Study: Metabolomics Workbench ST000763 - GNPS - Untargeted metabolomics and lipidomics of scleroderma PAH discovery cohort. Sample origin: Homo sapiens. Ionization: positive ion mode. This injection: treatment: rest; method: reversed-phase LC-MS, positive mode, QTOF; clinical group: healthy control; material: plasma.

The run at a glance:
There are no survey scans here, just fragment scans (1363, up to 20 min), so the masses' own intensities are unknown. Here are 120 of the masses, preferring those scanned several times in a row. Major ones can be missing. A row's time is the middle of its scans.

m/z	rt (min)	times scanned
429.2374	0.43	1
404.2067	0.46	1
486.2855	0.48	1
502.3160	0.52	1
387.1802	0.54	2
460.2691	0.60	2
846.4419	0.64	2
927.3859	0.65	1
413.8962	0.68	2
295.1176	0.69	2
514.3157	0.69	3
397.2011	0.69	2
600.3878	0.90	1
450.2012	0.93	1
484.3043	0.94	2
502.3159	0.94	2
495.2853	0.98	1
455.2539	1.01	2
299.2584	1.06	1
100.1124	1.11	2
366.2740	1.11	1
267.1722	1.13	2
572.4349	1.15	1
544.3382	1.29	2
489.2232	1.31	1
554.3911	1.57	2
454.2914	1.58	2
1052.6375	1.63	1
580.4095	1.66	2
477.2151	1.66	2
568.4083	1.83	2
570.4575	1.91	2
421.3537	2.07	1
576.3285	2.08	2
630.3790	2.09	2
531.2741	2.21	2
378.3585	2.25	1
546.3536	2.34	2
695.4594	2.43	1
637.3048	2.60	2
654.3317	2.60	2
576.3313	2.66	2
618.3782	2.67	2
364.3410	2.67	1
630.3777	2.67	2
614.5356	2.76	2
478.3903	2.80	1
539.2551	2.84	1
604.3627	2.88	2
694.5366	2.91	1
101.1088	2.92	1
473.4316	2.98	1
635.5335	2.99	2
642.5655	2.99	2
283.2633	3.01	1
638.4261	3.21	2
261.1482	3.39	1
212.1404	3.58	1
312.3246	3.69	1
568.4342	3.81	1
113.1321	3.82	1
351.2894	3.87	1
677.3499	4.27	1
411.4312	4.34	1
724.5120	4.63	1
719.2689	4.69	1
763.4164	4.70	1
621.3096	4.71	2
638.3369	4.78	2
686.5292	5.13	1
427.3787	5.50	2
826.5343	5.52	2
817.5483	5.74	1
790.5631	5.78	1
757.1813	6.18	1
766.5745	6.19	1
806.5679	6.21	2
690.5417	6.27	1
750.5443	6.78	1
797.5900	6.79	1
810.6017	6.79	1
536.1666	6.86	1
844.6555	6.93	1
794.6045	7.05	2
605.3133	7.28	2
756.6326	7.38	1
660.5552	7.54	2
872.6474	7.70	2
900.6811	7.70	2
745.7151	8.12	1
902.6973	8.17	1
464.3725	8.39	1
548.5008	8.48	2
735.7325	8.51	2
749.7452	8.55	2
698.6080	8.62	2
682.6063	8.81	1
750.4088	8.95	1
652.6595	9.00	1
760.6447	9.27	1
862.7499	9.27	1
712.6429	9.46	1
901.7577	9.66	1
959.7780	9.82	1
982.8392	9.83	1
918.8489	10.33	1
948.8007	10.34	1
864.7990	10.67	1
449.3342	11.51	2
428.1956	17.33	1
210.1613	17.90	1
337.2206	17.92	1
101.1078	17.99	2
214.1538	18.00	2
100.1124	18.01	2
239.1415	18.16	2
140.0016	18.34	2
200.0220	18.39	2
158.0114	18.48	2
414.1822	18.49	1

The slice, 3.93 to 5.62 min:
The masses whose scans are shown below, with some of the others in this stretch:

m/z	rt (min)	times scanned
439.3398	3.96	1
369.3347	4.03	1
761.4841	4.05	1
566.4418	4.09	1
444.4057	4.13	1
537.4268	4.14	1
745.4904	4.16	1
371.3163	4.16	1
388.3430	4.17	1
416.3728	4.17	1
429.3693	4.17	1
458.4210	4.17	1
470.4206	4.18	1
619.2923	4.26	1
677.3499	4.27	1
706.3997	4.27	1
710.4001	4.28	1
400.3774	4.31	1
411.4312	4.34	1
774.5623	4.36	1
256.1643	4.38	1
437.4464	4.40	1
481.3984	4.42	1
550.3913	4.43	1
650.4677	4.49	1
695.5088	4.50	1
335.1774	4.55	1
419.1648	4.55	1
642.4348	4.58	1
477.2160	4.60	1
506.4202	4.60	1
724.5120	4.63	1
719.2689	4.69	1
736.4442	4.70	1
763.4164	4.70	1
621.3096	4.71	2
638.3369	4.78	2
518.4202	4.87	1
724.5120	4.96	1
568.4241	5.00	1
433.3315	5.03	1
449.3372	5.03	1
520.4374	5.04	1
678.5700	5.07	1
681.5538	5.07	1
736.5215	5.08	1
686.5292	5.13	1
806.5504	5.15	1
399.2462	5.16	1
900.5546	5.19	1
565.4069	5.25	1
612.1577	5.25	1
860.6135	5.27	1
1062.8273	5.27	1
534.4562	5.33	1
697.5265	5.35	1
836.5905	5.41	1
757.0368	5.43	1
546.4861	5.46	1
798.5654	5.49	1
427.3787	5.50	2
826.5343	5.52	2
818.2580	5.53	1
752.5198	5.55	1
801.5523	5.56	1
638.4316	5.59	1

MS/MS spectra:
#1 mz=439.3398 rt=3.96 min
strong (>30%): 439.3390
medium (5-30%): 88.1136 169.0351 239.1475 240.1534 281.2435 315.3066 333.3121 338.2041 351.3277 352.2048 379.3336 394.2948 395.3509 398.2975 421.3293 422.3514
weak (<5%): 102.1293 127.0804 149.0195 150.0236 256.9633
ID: Ion formula probably C26H47O5+. A better scan would help confirm this.

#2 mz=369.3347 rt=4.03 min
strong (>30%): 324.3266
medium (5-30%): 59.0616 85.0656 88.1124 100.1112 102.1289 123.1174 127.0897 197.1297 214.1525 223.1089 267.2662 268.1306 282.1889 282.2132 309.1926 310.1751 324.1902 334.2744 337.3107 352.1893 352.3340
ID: Small ions: 123.1174 C9H15+, 100.1112 C6H14N+, 88.1124 C5H14N+, 85.0656 C5H9O+, 59.0616 C2H7N2+.

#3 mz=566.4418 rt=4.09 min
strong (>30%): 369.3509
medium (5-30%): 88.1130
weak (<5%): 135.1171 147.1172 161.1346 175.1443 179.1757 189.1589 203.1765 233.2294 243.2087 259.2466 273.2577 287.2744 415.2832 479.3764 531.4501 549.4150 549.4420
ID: Tentatively cholesteryl galactoside, CC(C)CCCC(C)C1CCC2C3CC=C4CC(OC5OC(CO)C(O)C(O)C5O)CCC4(C)C3CCC12C or a related isomer (C33H56O6, [M+NH4]+). Estimated probability 0.66. Class: Steroids and steroid derivatives.
Annotated peaks:
  369.3509 C27H45+ (C6H15NO6 lost)

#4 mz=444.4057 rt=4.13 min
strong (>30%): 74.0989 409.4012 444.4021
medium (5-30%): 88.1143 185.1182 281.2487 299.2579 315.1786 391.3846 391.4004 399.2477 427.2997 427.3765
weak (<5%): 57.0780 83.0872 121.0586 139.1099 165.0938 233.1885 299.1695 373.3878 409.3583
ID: Ion formula probably C26H54NO4+. This spectrum alone may not be enough to confirm it.

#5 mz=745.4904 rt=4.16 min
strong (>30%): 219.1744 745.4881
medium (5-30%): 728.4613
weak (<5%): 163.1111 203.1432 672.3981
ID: Tentatively CC(C)(C)c1cc(Cn2c(=O)n(Cc3cc(C(C)(C)C)c(O)c(C(C)(C)C)c3)c(=O)n(Cc3cc(C(C)(C)C)c(O)c(C(C)(C)C)c3)c2=O)ccc1O (C44H61N3O6, [M+NH4]+). Estimated probability 0.67.
Candidates for C44H61N3O6 [M+NH4]+, with the chance of each:
  CC(C)(C)c1cc(Cn2c(=O)n(Cc3cc(C(C)(C)C)c(O)c(C(C)(C)C)c3)c(=O)n(Cc3cc(C(C)(C)C)c(O)c(C(C)(C)C)c3)c2=O)ccc1O (67%)
  none of these (33%)
Annotated peaks:
  163.1111 C11H15O+
  219.1744 C15H23O+
  728.4613 C44H62N3O6+ (NH3 lost)
  745.4881 precursor

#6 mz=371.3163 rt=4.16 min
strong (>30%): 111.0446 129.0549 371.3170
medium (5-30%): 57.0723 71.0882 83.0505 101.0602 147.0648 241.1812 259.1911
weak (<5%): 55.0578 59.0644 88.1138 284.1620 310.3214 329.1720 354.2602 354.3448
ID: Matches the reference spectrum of Di(2-ethylhexyl) adipate. Formula C22H42O4, ion [M+H]+, structure CCCCC(CC)COC(=O)CCCCC(=O)OCC(CC)CCCC. Belongs to Lipids and lipid-like molecules > Fatty Acyls.
Annotated peaks:
  101.0602 C5H9O2+
  111.0446 C6H7O2+
  129.0549 C6H9O3+
  147.0648 C6H11O4+
  241.1812 C14H25O3+ from *C(=O)CCCCC(=O)OCC(CC)CCCC
  259.1911 C14H27O4+ from *OC(=O)CCCCC(=O)OCC(CC)CCCC
  371.3170 precursor

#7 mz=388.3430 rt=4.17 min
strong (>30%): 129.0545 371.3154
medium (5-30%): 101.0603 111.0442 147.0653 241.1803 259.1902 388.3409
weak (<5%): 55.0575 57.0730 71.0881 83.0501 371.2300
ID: Comes out with scan 6, and together they fit one molecule, C22H42O4, as [M+H]+ there and [M+NH4]+ here. [M+NH4]+ of C22H42O4, probably Di(2-ethylhexyl) adipate, CCCCC(CC)COC(=O)CCCCC(=O)OCC(CC)CCCC. Estimated probability 0.85.
Candidates for C22H42O4 [M+NH4]+, with the chance of each:
  Di(2-ethylhexyl) adipate, CCCCC(CC)COC(=O)CCCCC(=O)OCC(CC)CCCC (85%)
  Dioctyl adipate, CCCCCCCCOC(=O)CCCCC(=O)OCCCCCCCC (7%)
  none of these (8%)
Annotated peaks:
  101.0603 C5H9O2+
  111.0442 C6H7O2+
  129.0545 C6H9O3+
  147.0653 C6H11O4+
  259.1902 C14H27O4+ from *OC(=O)CCCCC(=O)OCC(CC)CCCC
  371.3154 C22H43O4+ (NH3 lost)
  388.3409 precursor

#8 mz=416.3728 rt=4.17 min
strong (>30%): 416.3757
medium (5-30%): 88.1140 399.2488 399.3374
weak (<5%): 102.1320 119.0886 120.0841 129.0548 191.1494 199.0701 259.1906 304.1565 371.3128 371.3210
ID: Ion formula probably C24H50NO4+. A better scan would help confirm this.

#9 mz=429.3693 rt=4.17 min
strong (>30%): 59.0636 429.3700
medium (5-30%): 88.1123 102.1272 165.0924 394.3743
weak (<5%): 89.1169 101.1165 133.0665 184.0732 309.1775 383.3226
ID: Composition C24H49N2O4+; not identified further. Another ion of the same compound would help confirm this.

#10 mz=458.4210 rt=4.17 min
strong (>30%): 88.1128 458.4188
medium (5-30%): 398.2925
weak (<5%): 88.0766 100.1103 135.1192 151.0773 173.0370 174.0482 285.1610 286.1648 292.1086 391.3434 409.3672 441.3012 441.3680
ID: Candidate ion formulas, none certain: C27H56NO4+ 0.61. Under C27H56NO4+: fragments: 88.1128 C5H14N+, 88.0766 C4H10NO+.

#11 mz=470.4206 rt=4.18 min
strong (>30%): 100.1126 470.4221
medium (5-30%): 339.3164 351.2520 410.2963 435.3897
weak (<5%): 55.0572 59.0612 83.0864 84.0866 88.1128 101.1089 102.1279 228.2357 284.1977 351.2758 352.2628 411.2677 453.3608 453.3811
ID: Small ions: 100.1126 C6H14N+, 88.1128 C5H14N+. Candidate ion formulas, none certain: C28H56NO4+ 0.39.

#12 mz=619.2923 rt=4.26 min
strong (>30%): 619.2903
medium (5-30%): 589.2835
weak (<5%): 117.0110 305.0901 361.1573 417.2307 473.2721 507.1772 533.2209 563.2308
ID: Precursor loses CH2O to 589.2835, C4H8 to 563.2308.

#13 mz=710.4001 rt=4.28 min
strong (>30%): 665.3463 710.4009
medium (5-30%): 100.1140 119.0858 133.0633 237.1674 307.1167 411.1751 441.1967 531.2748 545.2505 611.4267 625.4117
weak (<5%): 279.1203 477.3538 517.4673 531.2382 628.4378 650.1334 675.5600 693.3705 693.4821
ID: Precursor loses C2H7N to 665.3463. Small ions: 119.0858 C9H11+.

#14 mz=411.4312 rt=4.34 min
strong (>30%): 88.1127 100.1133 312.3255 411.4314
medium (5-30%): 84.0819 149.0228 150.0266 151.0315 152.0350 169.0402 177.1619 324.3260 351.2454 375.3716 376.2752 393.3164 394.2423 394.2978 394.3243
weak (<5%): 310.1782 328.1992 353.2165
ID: Ion formula probably C26H55N2O+. Estimated probability 0.56.
Candidates for C26H55N2O [M]+, with the chance of each:
  diethyl-methyl-[3-(octadecanoylamino)propyl]azanium, CCCCCCCCCCCCCCCCCC(=O)NCCC[N+](C)(CC)CC (10%)
  none of these (90%)
Annotated peaks:
  84.0819 C5H10N+
  88.1127 C5H14N+
  312.3255 C20H42NO+ (C6H13N lost)
  324.3260 C21H42NO+ (C5H13N lost)
  411.4314 precursor

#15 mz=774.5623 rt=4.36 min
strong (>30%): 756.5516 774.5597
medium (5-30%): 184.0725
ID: Likely the lipid PC 34:2;O (C42H80NO9P, [M+H]+). Estimated probability 0.75.
Annotated peaks:
  184.0725 C5H15NO4P+
  756.5516 C42H79NO8P+ (H2O lost)
  774.5597 precursor

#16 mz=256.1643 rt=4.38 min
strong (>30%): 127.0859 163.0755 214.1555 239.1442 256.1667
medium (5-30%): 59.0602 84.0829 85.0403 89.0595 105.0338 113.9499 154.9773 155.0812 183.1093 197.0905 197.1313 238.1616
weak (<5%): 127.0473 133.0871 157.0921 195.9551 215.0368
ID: Small ions: 89.0595 C4H9O2+, 85.0403 C3H5N2O+, 59.0602 C2H7N2+.

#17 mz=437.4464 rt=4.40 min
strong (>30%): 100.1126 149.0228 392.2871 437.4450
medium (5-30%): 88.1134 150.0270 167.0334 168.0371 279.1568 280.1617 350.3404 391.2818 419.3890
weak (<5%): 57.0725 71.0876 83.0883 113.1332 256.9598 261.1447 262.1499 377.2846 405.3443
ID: Ion formula probably C28H57N2O+. A better scan would help confirm this.

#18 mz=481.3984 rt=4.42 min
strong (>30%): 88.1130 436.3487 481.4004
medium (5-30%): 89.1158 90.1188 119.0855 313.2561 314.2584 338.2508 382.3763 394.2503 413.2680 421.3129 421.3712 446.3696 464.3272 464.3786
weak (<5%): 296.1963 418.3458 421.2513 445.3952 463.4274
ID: Small ions: 119.0855 C9H11+, 88.1130 C5H14N+.

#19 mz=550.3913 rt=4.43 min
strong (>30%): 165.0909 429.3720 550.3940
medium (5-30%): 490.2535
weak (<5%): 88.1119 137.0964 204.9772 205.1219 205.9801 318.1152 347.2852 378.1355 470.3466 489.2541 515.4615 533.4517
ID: Ion formula probably C32H56NO4S+. Estimated probability 0.87. Class: Prenol lipids.
Annotated peaks:
  165.0909 C10H13O2+
  429.3720 C29H49O2+ (C3H7NO2S lost)
  550.3940 precursor

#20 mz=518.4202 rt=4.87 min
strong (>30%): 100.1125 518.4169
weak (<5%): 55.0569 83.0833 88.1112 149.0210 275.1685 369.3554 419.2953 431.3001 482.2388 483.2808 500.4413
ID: Small ions: 100.1125 C6H14N+. Candidate ion formulas, none certain: C32H56NO4+ 0.50.

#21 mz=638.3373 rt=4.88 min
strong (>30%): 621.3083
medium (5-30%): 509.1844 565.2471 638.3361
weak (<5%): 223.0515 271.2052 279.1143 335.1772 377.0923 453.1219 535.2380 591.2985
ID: Ion formula probably C33H54NO7P2+. Estimated probability 0.59.
Candidates for C33H50O7P2 [M+NH4]+, with the chance of each:
  CC(C)(C)c1ccc(OP2OCC3(CO2)COP(=O)(Oc2ccc(C(C)(C)C)cc2C(C)(C)C)OC3)c(C(C)(C)C)c1 (39%)
  none of these (61%)
Annotated peaks:
  453.1219 C21H27O7P2+ (C12H27N lost)
  509.1844 C25H35O7P2+ (C8H19N lost)
  565.2471 C29H43O7P2+ (C4H11N lost)
  621.3083 C33H51O7P2+ (NH3 lost)
  638.3361 precursor

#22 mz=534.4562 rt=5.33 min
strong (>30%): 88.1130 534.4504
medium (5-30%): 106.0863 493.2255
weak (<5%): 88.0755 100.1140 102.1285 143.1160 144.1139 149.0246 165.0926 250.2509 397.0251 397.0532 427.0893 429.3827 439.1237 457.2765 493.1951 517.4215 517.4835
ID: Small ions: 106.0863 C4H12NO2+, 102.1285 C6H16N+, 88.1130 C5H14N+, 88.0755 C4H10NO+.

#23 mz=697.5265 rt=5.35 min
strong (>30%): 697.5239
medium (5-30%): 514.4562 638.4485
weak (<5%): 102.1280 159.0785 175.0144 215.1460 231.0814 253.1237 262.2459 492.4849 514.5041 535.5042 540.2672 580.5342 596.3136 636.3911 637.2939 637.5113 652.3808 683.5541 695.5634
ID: Likely the lipid SM 32:1;O2 (C37H75N2O6P, [M+Na]+). Estimated probability 0.84.
Annotated peaks:
  253.1237 C17H17O2+
  638.4485 C34H66NNaO6P+ (C3H9N lost)
  697.5239 precursor

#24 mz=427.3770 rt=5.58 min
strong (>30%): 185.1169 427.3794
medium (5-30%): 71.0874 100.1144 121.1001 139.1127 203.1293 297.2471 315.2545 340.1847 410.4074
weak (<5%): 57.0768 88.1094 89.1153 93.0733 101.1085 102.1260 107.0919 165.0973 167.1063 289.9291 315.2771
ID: Ion C26H51O4+, likely [M+H]+ of C26H50O4; structure open. Estimated probability 0.91. Class: Fatty Acyls. A better scan would help confirm this.
Annotated peaks:
  121.1001 C9H13+
  139.1127 C9H15O+
  167.1063 C10H15O2+
  185.1169 C10H17O3+
  203.1293 C10H19O4+
  315.2545 C18H35O4+ (C8H16 lost)
  427.3794 precursor

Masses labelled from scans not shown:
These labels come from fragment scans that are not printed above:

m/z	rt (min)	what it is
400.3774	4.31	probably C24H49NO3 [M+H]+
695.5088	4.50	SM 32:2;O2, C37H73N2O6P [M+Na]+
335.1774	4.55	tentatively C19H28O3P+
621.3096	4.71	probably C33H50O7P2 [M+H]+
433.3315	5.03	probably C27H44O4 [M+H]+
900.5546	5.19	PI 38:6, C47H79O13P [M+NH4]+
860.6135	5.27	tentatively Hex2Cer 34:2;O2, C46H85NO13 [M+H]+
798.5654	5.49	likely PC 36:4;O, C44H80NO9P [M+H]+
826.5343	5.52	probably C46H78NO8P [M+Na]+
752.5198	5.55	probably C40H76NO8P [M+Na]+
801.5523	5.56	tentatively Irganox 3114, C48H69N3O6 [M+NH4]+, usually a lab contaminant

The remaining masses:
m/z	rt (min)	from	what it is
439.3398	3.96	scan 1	tentatively C26H47O5+
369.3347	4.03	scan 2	not assigned
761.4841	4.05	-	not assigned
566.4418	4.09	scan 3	tentatively cholesteryl galactoside or an isomer, C33H56O6 [M+NH4]+
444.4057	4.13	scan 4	tentatively C26H54NO4+
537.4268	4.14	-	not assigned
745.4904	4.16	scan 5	tentatively CC(C)(C)c1cc(Cn2c(=O)n(Cc3cc(C(C)(C)C)c(O)c(C(C)(C)C)c3)c(=O)n(Cc3cc(C(C)(C)C)c(O)c(C(C)(C)C)c3)c2=O)ccc1O, C44H61N3O6 [M+NH4]+, usually a lab contaminant
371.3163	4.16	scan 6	putatively Di(2-ethylhexyl) adipate, C22H42O4 [M+H]+, usually a lab contaminant
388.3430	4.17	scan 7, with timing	probably [M+NH4]+ of the molecule that gives 371.3163 (putatively Di(2-ethylhexyl) adipate), usually a lab contaminant
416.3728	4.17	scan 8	tentatively C24H50NO4+
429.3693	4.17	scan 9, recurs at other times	probably C24H49N2O4+ (perhaps background, or a peak's tail)
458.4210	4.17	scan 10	not assigned
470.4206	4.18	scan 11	not assigned
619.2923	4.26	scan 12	not assigned
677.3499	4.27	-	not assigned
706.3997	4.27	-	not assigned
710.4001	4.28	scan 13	not assigned
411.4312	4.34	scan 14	tentatively C26H55N2O+
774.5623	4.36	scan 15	likely PC 34:2;O, C42H80NO9P [M+H]+
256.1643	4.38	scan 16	not assigned
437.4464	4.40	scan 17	tentatively C28H57N2O+
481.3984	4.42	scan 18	not assigned
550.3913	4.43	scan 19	tentatively C32H56NO4S+
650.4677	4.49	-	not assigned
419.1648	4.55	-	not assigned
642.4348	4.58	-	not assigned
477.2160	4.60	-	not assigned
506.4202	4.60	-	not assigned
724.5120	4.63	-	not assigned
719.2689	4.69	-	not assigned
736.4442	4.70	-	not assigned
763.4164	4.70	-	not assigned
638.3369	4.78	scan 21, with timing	probably [M+NH4]+ of the molecule that gives 621.3096 (C33H50O7P2)
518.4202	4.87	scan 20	not assigned
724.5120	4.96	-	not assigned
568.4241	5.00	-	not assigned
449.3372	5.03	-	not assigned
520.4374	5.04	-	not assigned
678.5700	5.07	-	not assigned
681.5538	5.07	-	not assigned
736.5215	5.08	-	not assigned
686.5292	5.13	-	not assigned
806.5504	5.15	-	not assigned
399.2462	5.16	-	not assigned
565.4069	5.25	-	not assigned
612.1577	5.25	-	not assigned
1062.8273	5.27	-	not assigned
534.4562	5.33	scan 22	not assigned
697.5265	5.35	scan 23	likely SM 32:1;O2, C37H75N2O6P [M+Na]+
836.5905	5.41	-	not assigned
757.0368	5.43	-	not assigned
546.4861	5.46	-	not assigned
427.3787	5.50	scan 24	probably C26H50O4 [M+H]+
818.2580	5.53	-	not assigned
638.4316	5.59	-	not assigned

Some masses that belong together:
- At 4.16 min, 2 masses probably come from one molecule, putatively Di(2-ethylhexyl) adipate (C22H42O4), usually a lab contaminant: 371.3163 [M+H]+ and 388.3430 [M+NH4]+.
- At 4.71 min, 2 masses probably come from one molecule, C33H50O7P2: 621.3096 [M+H]+ and 638.3369 [M+NH4]+.